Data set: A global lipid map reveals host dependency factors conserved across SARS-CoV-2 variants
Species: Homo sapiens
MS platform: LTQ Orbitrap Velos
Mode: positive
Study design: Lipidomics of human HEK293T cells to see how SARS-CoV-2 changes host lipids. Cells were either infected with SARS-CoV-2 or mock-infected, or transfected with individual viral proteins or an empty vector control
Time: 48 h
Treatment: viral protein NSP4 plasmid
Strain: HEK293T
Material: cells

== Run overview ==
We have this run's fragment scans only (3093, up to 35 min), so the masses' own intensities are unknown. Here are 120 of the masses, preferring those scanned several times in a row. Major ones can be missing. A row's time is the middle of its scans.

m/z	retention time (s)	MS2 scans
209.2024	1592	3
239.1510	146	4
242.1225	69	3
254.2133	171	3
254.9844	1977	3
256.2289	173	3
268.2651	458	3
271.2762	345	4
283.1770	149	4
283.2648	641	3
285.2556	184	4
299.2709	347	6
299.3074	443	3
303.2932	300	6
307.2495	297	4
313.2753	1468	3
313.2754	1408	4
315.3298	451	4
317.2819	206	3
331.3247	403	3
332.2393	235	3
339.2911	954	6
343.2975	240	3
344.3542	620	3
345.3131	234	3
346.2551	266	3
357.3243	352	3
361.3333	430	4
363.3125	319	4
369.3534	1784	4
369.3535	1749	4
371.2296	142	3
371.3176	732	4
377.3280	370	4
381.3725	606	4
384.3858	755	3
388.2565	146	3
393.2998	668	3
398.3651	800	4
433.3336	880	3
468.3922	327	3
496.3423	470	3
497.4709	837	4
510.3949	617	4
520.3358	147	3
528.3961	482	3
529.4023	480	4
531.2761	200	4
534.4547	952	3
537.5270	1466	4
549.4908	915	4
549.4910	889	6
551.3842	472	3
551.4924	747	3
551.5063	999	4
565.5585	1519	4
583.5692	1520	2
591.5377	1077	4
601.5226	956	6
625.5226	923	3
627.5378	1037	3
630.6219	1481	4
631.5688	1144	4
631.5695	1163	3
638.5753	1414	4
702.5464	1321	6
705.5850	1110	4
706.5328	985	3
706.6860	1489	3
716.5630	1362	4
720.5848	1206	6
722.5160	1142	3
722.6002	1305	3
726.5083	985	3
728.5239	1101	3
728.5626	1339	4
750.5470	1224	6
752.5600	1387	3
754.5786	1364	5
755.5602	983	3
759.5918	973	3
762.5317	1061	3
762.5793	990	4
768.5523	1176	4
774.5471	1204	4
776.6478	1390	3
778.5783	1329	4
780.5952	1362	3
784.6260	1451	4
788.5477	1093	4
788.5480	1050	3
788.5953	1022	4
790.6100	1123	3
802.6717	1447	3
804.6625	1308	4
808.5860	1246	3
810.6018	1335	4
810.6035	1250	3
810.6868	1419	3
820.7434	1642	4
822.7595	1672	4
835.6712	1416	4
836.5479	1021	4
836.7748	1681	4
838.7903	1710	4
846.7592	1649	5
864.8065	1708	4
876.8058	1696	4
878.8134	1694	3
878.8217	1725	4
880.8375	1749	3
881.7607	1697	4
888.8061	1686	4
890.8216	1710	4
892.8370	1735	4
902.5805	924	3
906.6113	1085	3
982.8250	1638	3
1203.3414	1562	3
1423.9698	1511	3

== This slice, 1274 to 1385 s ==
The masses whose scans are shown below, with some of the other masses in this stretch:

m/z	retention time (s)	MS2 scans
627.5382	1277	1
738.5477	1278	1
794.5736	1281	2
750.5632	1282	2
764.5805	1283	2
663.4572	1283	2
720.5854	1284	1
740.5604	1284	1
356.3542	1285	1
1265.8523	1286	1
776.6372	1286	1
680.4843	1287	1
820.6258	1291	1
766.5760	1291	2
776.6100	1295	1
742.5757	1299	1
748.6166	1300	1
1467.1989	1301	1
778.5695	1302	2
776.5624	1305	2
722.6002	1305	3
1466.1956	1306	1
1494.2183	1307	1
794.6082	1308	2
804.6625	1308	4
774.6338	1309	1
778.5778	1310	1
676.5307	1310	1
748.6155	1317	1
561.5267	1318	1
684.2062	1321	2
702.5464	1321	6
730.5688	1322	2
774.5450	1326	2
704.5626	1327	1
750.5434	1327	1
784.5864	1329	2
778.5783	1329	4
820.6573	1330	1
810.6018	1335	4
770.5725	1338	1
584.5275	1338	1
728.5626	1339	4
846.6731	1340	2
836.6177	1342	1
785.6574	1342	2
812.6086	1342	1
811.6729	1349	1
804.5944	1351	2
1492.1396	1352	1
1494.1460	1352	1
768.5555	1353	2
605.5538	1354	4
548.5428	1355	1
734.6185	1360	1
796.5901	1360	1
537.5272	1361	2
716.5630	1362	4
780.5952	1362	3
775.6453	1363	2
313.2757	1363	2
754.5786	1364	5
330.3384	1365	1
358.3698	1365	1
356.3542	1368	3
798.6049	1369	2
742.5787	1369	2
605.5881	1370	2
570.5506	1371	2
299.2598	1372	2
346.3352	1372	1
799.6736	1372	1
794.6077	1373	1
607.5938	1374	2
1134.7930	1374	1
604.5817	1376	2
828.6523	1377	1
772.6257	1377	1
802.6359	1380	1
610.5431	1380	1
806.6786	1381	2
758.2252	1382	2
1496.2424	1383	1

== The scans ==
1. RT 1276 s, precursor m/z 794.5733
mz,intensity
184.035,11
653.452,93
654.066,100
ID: The ion is C45H81NO8P+. This scan alone may not settle the call.

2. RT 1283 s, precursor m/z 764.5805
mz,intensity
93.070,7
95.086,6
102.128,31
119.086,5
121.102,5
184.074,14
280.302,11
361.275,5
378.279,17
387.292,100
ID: Low-mass fragments fit 102.128 C6H16N+, 95.086 C7H11+, 93.070 C7H9+.

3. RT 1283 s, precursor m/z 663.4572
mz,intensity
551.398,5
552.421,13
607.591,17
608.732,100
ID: The ion is C42H64O4P+. This scan alone may not settle the call. Some main peaks are unassigned, so the spectrum may be mixed.

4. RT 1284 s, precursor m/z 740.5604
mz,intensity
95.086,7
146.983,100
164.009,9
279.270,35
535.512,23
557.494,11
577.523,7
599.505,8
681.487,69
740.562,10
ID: Ion C40H80NNaO7P+, likely [M+Na]+ of C40H80NO7P; structure open. Class: Glycerophospholipids.
Peak assignments: m/z 740.562 precursor; m/z 681.487 C37H71NaO7P+ loss of C3H9N; m/z 577.523 C37H69O4+; m/z 557.494 C35H66NaO3+; m/z 535.512 C35H67O3+; m/z 279.270 C19H35O+; m/z 164.009 C2H8NNaO4P+; m/z 146.983 C2H5NaO4P+; m/z 95.086 C7H11+

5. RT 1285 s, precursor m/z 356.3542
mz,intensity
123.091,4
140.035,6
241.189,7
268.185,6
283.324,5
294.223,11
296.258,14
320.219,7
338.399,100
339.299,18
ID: Best ion formula, uncertain: C22H46NO2+. Some main peaks are unassigned, so the spectrum may be mixed.

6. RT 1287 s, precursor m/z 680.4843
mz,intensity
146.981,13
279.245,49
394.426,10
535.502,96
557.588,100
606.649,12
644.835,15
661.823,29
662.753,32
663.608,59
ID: Best ion formula, uncertain: C42H67NO4P+. Another ion of the same compound would help confirm this. Some main peaks are unassigned, so the spectrum may be mixed.

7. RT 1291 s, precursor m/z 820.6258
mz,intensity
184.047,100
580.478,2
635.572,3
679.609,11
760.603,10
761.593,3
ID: Best ion formula, uncertain: C48H87NO7P+.

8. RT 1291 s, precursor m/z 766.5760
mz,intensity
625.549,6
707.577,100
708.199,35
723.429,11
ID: Best ion formula, uncertain: C42H82NNaO7P+.
Peak assignments: m/z 707.577 C41H81NaO5P+ loss of CHNO2

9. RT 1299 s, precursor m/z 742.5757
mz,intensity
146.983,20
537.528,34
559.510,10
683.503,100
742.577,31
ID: Ion C40H82NNaO7P+, likely [M+Na]+ of C40H82NO7P; structure open.
Peak assignments: m/z 742.577 precursor; m/z 683.503 C37H73NaO7P+ loss of C3H9N; m/z 559.510 C35H68NaO3+; m/z 537.528 C35H69O3+; m/z 146.983 C2H5NaO4P+

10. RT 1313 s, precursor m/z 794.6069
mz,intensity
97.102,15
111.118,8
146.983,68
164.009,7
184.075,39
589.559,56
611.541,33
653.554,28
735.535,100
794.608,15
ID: Tentatively the lipid PC O-36:2 (C44H86NO7P, [M+Na]+).
Peak assignments: m/z 794.608 precursor; m/z 735.535 C41H77NaO7P+ loss of C3H9N; m/z 589.559 C39H73O3+; m/z 164.009 C2H8NNaO4P+; m/z 146.983 C2H5NaO4P+; m/z 111.118 C8H15+; m/z 97.102 C7H13+

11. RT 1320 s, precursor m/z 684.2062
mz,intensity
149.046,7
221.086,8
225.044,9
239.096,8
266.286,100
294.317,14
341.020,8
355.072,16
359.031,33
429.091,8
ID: Reads as siloxane background ion.

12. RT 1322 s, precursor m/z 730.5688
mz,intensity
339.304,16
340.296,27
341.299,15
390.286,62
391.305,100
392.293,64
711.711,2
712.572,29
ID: Best ion formula, uncertain: C41H79NO7P+. The selected precursor is its M+2 isotope peak.

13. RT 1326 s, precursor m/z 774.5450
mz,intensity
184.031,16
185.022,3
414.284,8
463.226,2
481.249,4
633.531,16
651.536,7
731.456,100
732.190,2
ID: Best ion formula, uncertain: C43H78NNaO7P+. This scan alone may not settle the call. Some main peaks are unassigned, so the spectrum may be mixed.

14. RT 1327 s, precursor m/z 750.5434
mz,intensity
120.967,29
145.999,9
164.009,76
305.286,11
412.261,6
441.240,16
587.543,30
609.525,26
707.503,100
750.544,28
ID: Ranked ion formulas (unconfirmed): C41H78NNaO7P+ 0.13. Neutral losses: C2H8NO4P to 609.525.

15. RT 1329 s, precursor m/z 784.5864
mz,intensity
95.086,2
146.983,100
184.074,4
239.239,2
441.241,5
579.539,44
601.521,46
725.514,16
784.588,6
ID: Best ion formula, uncertain: C42H84NNaO8P+. Class: Glycerophospholipids.
Peak assignments: m/z 784.588 precursor; m/z 725.514 C39H75NaO8P+ loss of C3H9N; m/z 579.539 C37H71O4+; m/z 441.241 C21H39NaO6P+; m/z 146.983 C2H5NaO4P+

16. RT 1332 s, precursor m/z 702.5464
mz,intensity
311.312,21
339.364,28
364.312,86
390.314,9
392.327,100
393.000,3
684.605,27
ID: The ion is C39H77NO7P+. This scan alone may not settle the call.

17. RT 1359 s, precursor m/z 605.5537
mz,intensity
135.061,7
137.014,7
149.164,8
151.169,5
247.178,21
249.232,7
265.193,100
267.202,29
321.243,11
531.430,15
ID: The ion is C39H73O4+. This scan alone may not settle the call.

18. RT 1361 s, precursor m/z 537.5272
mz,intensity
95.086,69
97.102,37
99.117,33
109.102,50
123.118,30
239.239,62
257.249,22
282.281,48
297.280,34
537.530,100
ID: Ranked ion formulas (unconfirmed): C35H69O3+ 0.73. If right, neutral C35H68O3, [M+H]+. If C35H69O3+: fragments: 297.280 C19H37O2+, 257.249 C16H33O2+, 239.239 C16H31O+, 123.118 C9H15+, 109.102 C8H13+, 99.117 C7H15+, 97.102 C7H13+, 95.086 C7H11+.

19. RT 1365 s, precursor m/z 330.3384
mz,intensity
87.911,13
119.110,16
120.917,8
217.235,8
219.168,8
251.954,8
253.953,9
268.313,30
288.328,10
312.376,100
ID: Best ion formula, uncertain: C20H44NO2+. Some main peaks are unassigned, so the spectrum may be mixed.

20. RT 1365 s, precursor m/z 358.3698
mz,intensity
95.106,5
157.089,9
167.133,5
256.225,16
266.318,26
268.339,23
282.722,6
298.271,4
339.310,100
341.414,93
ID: Best ion formula, uncertain: C22H48NO2+.

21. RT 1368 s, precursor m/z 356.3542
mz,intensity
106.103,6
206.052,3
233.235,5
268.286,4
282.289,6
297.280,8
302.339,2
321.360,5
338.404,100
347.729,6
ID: The ion is C22H46NO2+. Some main peaks are unassigned, so the spectrum may be mixed.

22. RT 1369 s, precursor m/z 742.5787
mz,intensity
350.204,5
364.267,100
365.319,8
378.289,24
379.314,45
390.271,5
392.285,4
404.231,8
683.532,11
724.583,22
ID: Tentatively the lipid PE 37:1 (C42H82NO8P, [M+H-H2O]+). This scan alone may not settle the call.
Peak assignments: m/z 364.267 C25H34NO+

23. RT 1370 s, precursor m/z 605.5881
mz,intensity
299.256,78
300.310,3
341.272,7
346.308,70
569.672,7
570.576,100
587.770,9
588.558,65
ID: Reads as inorganic or metal-containing ion. This scan alone may not settle the call.

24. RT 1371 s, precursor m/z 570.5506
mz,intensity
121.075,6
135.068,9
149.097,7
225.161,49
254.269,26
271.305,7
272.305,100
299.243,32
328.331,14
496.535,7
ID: Best ion formula, uncertain: C35H72NO4+. This scan alone may not settle the call. Some main peaks are unassigned, so the spectrum may be mixed.

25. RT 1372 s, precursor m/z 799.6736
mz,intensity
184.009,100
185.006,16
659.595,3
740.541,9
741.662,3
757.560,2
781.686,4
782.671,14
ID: Best ion formula, uncertain: C46H92N2O6P+. This scan alone may not settle the call. Some main peaks are unassigned, so the spectrum may be mixed.

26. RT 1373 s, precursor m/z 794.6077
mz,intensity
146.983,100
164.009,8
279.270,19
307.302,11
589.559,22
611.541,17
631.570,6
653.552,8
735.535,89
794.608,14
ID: Tentatively the lipid PC O-36:2 (C44H86NO7P, [M+Na]+).
Peak assignments: m/z 794.608 precursor; m/z 735.535 C41H77NaO7P+ loss of C3H9N; m/z 631.570 C41H75O4+; m/z 611.541 C39H72NaO3+; m/z 589.559 C39H73O3+; m/z 307.302 C21H39O+; m/z 279.270 C19H35O+; m/z 164.009 C2H8NNaO4P+; m/z 146.983 C2H5NaO4P+

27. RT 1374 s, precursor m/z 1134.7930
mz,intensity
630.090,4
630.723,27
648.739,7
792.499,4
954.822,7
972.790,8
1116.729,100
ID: Best ion formula, uncertain: C60H112NO18+. This scan alone may not settle the call. Some main peaks are unassigned, so the spectrum may be mixed.

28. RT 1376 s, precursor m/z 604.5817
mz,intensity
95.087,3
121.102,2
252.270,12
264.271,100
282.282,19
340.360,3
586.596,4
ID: Ranked ion formulas (unconfirmed): C41H75NNa+ 0.49; C38H74N3O2+ 0.23.

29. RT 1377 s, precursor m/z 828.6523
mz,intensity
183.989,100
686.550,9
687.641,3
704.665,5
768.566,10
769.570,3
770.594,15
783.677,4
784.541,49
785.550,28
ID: Best ion formula, uncertain: C47H91NO8P+.

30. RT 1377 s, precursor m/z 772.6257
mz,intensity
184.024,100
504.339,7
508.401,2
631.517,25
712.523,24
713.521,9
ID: Appears at about the same time as scan 26, and the two masses fit one molecule, C44H86NO7P, as [M+Na]+ there and [M+H]+ here. That would make the ion C44H87NO7P+.

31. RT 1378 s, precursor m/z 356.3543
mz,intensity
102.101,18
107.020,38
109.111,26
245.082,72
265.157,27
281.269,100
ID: The ion is C22H46NO2+. Some main peaks are unassigned, so the spectrum may be mixed.

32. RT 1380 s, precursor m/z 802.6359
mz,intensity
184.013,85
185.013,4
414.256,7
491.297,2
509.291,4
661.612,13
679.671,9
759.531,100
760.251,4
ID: Best ion formula, uncertain: C45H89NO8P+. Some main peaks are unassigned, so the spectrum may be mixed.

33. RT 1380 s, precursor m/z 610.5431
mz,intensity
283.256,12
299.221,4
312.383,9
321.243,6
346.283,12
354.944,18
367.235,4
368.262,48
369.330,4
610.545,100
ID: The ion is C37H72NO5+. This scan alone may not settle the call.

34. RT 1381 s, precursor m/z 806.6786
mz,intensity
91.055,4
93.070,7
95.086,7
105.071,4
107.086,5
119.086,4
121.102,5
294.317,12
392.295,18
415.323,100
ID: Low-mass fragments fit 121.102 C9H13+, 95.086 C7H11+, 93.070 C7H9+.

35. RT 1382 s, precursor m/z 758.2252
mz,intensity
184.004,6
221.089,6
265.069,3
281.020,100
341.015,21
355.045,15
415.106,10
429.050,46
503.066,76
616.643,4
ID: Reads as siloxane background ion. This scan alone may not settle the call.

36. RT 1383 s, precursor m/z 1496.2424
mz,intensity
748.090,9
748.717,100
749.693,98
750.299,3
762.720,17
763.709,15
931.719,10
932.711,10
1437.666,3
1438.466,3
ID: Best ion formula, uncertain: C84H173N2O14P2+. Another ion of the same compound would help confirm this. Some main peaks are unassigned, so the spectrum may be mixed.

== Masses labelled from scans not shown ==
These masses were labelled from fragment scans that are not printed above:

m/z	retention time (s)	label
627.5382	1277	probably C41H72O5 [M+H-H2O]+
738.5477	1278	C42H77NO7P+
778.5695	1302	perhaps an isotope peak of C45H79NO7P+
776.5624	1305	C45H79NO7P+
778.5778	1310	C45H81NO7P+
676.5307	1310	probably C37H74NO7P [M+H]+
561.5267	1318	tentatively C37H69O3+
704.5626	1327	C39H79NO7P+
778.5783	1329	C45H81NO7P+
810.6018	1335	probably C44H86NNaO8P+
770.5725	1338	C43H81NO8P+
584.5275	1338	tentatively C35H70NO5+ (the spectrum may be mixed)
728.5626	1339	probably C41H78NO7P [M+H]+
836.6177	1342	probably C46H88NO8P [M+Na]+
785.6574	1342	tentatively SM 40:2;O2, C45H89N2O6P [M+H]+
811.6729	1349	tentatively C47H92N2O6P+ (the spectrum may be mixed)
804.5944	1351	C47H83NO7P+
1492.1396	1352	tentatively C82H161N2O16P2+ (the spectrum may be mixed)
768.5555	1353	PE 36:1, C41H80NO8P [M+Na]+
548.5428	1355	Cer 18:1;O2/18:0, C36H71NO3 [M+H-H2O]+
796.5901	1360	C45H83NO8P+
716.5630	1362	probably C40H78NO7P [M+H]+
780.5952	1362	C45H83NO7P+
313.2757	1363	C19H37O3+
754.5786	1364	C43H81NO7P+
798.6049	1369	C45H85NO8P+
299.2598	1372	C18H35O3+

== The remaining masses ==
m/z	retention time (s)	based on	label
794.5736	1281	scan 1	probably C45H81NO8P+
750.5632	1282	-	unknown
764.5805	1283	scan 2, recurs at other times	unknown (perhaps background, or a peak's tail)
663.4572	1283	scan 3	probably C42H64O4P+ (the spectrum may be mixed)
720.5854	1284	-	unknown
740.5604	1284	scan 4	probably C40H80NO7P [M+Na]+
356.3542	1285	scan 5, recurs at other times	tentatively C22H46NO2+ (the spectrum may be mixed) (perhaps background, or a peak's tail)
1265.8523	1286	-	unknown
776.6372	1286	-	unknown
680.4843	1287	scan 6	tentatively C42H67NO4P+ (the spectrum may be mixed)
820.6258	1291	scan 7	tentatively C48H87NO7P+
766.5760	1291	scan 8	tentatively C42H82NNaO7P+
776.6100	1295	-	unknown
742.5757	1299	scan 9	probably C40H82NO7P [M+Na]+
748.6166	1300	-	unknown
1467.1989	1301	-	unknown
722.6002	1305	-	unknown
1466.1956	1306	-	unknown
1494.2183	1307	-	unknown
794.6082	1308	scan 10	tentatively PC O-36:2, C44H86NO7P [M+Na]+
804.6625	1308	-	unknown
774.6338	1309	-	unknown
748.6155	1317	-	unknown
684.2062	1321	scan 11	probably a siloxane background ion
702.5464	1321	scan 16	probably C39H77NO7P+
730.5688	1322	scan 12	perhaps an isotope peak of C41H79NO7P+
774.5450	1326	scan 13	tentatively C43H78NNaO7P+ (the spectrum may be mixed)
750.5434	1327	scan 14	unknown
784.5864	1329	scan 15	tentatively C42H84NNaO8P+
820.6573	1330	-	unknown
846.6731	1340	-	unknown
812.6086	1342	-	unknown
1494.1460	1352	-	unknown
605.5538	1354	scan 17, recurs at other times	probably C39H73O4+ (perhaps background, or a peak's tail)
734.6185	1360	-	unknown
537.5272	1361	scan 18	unknown
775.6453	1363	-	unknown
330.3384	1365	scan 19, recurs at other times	tentatively C20H44NO2+ (the spectrum may be mixed) (perhaps background, or a peak's tail)
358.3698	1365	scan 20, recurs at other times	tentatively C22H48NO2+ (perhaps background, or a peak's tail)
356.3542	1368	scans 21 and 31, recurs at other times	probably C22H46NO2+ (the spectrum may be mixed) (perhaps background, or a peak's tail)
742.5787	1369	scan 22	tentatively PE 37:1, C42H82NO8P [M+H-H2O]+
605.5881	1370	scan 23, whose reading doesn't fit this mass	unknown
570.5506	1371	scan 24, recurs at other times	tentatively C35H72NO4+ (the spectrum may be mixed) (perhaps background, or a peak's tail)
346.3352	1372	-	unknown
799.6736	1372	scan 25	tentatively C46H92N2O6P+ (the spectrum may be mixed)
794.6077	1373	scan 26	tentatively PC O-36:2, C44H86NO7P [M+Na]+
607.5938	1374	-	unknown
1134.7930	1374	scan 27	tentatively C60H112NO18+ (the spectrum may be mixed)
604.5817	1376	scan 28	unknown
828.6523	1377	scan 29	tentatively C47H91NO8P+
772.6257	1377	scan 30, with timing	probably [M+H]+ of the molecule that gives 794.6077 (tentatively PC O-36:2)
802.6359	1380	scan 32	tentatively C45H89NO8P+ (the spectrum may be mixed)
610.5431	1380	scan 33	probably C37H72NO5+
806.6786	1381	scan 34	unknown
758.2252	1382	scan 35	probably a siloxane background ion
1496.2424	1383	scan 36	tentatively C84H173N2O14P2+ (the spectrum may be mixed)

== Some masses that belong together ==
- At 1373 s, 2 masses probably come from one molecule, tentatively PC O-36:2 (C44H86NO7P): 794.6077 [M+Na]+ and 772.6257 [M+H]+.